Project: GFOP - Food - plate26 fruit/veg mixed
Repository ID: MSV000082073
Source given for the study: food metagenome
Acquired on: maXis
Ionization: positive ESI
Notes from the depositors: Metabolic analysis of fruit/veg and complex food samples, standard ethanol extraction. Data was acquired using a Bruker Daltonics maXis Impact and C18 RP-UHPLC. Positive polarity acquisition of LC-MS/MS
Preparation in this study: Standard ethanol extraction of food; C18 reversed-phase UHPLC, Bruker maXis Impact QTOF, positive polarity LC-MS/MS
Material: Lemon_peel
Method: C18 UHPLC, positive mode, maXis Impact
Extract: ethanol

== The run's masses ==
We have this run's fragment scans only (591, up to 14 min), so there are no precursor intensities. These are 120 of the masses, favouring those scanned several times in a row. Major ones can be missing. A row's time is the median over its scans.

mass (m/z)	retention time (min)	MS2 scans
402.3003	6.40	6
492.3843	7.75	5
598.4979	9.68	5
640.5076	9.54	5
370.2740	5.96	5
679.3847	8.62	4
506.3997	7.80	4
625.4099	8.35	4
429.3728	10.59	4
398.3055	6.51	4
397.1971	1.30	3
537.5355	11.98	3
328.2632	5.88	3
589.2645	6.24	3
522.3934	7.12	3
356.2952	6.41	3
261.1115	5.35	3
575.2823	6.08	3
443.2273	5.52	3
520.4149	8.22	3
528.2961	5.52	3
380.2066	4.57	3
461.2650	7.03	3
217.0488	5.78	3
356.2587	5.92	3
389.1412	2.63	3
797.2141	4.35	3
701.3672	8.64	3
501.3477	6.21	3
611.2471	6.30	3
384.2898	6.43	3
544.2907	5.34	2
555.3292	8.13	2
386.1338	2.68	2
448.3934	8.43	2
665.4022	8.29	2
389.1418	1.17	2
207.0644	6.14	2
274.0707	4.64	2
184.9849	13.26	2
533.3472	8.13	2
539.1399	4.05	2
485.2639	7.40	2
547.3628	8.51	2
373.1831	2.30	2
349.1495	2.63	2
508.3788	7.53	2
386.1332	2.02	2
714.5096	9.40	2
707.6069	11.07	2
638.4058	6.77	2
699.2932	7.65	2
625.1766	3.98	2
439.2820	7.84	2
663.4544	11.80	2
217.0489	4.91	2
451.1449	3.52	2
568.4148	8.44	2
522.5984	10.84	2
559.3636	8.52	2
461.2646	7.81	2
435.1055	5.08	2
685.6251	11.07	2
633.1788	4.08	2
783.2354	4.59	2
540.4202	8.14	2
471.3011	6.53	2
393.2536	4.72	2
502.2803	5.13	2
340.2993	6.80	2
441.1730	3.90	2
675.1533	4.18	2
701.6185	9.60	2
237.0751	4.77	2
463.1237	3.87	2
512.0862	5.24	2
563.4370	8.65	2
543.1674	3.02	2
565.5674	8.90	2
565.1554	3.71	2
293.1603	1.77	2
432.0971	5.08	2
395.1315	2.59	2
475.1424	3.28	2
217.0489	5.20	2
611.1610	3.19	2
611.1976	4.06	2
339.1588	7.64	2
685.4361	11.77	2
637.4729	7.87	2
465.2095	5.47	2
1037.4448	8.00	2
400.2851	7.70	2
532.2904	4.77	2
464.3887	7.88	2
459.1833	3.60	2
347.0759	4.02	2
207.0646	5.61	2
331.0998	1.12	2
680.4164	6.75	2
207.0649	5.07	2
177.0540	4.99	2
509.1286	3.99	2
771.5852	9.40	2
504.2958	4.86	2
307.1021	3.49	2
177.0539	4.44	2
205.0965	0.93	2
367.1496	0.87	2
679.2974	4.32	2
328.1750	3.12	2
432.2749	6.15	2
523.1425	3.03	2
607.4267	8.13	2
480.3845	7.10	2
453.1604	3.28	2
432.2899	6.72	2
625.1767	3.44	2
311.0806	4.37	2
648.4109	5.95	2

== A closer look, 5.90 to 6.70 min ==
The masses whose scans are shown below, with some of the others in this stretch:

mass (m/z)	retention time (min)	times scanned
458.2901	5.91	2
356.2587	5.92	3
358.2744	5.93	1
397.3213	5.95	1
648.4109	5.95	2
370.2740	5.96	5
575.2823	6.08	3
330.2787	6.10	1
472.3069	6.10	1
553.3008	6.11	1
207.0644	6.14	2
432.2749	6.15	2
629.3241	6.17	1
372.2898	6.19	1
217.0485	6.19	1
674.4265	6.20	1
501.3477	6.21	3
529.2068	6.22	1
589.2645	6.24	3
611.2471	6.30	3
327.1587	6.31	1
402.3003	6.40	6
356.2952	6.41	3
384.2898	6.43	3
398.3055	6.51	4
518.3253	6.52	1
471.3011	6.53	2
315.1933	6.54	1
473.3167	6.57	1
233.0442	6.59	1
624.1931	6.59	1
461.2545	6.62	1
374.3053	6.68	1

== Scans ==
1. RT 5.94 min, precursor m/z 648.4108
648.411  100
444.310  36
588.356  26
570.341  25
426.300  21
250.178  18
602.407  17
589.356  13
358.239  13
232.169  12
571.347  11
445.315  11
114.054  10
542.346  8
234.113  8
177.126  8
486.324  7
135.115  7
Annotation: Losses from the precursor: CH2O2 to 602.407.

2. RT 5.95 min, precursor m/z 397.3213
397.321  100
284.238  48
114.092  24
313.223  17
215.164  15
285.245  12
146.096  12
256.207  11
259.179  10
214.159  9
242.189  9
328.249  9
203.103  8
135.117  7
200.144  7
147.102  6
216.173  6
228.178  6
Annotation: By mass alone: 146.096 C10H12N+, 135.117 C10H15+, 114.092 C6H12NO+.

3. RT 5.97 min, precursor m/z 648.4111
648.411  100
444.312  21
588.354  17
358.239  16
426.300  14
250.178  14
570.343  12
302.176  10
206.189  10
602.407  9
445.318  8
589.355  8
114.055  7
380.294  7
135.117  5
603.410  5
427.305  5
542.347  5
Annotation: Losses from the precursor: CH2O2 to 602.407. By mass alone: 135.117 C10H15+, 114.055 C5H8NO2+. Tentative formulas, best first: C36H58NO9+, score 0.30.

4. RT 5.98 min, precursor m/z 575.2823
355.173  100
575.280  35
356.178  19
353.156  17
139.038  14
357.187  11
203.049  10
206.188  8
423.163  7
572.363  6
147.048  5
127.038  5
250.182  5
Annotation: Best ion formula, uncertain: C29H44NaO10+. Estimated probability 0.80.

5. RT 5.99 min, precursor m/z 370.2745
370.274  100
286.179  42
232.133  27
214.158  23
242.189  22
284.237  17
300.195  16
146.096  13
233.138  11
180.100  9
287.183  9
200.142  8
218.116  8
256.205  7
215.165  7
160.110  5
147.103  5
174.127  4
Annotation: Best ion formula, uncertain: C24H36NO2+. Estimated probability 0.87.

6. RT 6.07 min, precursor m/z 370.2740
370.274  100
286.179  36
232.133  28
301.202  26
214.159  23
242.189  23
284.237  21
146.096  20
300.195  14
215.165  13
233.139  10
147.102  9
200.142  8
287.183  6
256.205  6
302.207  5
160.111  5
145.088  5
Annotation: Best ion formula, uncertain: C24H36NO2+. Estimated probability 0.87.

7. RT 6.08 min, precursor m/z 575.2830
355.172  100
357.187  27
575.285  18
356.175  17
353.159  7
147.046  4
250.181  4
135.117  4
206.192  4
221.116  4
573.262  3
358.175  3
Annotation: Best ion formula, uncertain: C29H44NaO10+. Estimated probability 0.80.

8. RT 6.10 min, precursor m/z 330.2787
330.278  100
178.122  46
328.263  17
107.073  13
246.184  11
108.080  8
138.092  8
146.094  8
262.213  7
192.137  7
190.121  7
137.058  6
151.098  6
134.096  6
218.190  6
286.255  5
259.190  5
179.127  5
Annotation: Ion C22H36NO+, likely [M+H]+ of C22H35NO; structure open. Estimated probability 0.77.

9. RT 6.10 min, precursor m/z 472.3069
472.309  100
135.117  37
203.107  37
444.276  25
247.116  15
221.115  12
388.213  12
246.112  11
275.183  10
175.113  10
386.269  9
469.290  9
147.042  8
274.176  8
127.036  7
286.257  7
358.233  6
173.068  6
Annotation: Losses from the precursor: C2H4 to 444.276. By mass alone: 135.117 C10H15+.

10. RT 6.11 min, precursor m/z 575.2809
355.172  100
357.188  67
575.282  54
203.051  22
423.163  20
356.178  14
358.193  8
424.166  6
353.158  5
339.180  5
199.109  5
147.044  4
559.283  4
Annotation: Best ion formula, uncertain: C29H44NaO10+. Estimated probability 0.80.

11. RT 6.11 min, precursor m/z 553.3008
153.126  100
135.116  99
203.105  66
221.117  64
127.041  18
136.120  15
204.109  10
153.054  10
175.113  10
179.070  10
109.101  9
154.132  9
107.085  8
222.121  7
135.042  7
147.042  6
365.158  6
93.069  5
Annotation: Best ion formula, uncertain: C29H45O10+. This ion alone may not settle the call. Estimated probability 0.78.

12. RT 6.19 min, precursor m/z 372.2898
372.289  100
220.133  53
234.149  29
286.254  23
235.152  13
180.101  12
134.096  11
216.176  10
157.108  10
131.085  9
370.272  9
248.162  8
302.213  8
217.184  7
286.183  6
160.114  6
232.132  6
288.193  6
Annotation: By mass alone: 134.096 C9H12N+, 131.085 C10H11+. Tentative formulas, best first: C24H38NO2+, score 0.72. Top candidate: [M+H]+ of C24H37NO2.

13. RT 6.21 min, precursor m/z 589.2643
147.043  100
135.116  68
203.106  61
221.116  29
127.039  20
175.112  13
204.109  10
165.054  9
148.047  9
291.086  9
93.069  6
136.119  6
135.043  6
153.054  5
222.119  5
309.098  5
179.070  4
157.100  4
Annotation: Best ion formula, uncertain: C31H41O11+. Estimated probability 0.84.

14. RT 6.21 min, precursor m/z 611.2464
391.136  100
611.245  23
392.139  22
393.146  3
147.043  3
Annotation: Best ion formula, uncertain: C31H40NaO11+. This ion alone may not settle the call. Estimated probability 0.82.

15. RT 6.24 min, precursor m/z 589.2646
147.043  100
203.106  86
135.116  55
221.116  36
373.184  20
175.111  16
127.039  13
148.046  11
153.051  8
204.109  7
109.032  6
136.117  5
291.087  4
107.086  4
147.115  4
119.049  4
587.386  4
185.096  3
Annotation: Best ion formula, uncertain: C31H41O11+. Estimated probability 0.84.

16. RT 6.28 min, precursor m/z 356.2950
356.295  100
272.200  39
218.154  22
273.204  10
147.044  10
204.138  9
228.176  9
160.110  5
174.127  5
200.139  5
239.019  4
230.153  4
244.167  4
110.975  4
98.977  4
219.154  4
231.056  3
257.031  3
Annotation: Tentative formulas, best first: C24H38NO+, score 0.50.

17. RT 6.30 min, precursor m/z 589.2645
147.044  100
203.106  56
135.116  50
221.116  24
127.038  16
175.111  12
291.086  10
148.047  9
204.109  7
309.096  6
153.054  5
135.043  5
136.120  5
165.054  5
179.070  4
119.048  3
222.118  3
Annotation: Best ion formula, uncertain: C31H41O11+. Estimated probability 0.84.

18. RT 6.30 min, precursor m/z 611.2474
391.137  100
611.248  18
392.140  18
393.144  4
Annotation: Best ion formula, uncertain: C31H40NaO11+. This ion alone may not settle the call. Estimated probability 0.82.

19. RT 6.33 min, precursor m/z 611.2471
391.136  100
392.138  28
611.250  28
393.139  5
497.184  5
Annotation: Best ion formula, uncertain: C31H40NaO11+. This ion alone may not settle the call. Estimated probability 0.82.

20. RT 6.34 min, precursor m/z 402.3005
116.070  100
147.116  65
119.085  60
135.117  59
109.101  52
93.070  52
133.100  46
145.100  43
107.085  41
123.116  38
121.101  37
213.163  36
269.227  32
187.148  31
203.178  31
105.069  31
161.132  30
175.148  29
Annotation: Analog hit: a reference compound | CC12CCC(O)CC1=CCC1C2CCC2(C)C1CCC2N1CCCC1C(=O)O | [M+H]+ | delta +14.0157 | +CH2. (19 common, 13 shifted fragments) Ion C25H40NO3+, neutral C25H39NO3. Reads as one more CH2 (methylated form or homolog). The scaffold is a hypothesis.

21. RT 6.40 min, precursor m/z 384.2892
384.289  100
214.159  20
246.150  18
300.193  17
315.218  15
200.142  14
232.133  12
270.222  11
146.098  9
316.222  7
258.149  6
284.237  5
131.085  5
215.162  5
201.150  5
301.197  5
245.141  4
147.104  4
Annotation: The ion is C25H38NO2+. This ion alone may not settle the call. Estimated probability 0.94.

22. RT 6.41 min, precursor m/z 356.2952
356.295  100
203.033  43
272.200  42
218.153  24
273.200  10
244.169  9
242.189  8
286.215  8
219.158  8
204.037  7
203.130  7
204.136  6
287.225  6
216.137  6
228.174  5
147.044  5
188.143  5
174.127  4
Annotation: Best ion formula, uncertain: C24H38NO+. Possibly formed in the source. Estimated probability 0.61.

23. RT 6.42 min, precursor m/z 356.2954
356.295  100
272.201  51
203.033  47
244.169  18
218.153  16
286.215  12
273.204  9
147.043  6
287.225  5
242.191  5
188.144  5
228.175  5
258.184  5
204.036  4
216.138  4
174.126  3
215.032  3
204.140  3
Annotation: Best ion formula, uncertain: C24H38NO+. Possibly formed in the source. Estimated probability 0.61.

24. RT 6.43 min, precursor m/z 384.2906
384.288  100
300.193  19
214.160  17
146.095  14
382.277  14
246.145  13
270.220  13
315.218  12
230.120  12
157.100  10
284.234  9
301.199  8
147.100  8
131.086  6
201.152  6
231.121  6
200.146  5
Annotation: Best ion formula, uncertain: C25H38NO2+. This ion alone may not settle the call. Estimated probability 0.75.

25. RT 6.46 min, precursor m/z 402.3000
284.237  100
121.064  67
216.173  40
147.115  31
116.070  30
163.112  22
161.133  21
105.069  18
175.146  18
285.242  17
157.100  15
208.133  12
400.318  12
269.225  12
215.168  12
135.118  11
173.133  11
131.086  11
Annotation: Best ion formula, uncertain: C25H40NO3+. Estimated probability 0.79.

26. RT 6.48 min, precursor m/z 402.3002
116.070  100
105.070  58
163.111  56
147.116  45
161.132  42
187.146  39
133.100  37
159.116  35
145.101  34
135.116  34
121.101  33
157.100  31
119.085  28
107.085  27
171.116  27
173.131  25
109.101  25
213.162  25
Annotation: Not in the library, but it fragments like a known compound (CC12CCC(O)CC1=CCC1C2CCC2(C)C1CCC2N1CCCC1C(=O)O) offset by +14.0157 = +CH2. 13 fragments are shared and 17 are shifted. Formula C25H39NO3, [M+H]+. Likely change: one more CH2 (methylated form or homolog). The link is tentative.

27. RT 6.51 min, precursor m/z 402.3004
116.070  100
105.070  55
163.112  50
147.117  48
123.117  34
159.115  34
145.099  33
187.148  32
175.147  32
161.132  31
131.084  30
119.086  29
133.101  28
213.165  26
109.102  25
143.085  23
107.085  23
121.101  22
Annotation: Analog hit: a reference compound | CC12CCC(O)CC1=CCC1C2CCC2(C)C1CCC2N1CCCC1C(=O)O | [M+H]+ | delta +14.0157 | +CH2. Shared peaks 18, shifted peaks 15. So [M+H]+ of C25H39NO3. Reads as one more CH2 (methylated form or homolog). The scaffold is a hypothesis.

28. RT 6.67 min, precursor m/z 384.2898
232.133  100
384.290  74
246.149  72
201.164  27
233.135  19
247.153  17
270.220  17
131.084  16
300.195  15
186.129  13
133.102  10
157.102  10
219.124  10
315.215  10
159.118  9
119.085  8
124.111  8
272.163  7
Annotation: Best ion formula, uncertain: C25H38NO2+. Estimated probability 0.53.

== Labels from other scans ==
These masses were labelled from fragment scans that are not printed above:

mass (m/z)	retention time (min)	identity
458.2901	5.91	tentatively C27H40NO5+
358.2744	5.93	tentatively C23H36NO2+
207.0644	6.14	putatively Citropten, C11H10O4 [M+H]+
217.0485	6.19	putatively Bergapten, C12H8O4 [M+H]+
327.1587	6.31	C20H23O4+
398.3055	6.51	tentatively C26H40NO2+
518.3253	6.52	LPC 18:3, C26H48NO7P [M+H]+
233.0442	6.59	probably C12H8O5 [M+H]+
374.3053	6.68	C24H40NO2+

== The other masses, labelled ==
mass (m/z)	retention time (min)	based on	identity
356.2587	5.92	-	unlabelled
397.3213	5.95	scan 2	unlabelled
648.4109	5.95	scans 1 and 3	unlabelled
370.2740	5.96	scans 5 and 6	tentatively C24H36NO2+
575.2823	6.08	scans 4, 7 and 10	tentatively C29H44NaO10+
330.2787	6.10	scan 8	probably C22H35NO [M+H]+
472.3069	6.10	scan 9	unlabelled
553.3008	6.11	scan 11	tentatively C29H45O10+
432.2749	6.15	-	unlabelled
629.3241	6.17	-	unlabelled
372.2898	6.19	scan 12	unlabelled
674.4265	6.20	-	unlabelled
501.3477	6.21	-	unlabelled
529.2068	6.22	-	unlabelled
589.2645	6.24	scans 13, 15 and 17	tentatively C31H41O11+
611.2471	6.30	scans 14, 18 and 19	tentatively C31H40NaO11+
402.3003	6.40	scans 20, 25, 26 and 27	probably C25H39NO3 [M+H]+
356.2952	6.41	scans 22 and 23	tentatively C24H38NO+
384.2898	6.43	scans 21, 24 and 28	probably C25H38NO2+
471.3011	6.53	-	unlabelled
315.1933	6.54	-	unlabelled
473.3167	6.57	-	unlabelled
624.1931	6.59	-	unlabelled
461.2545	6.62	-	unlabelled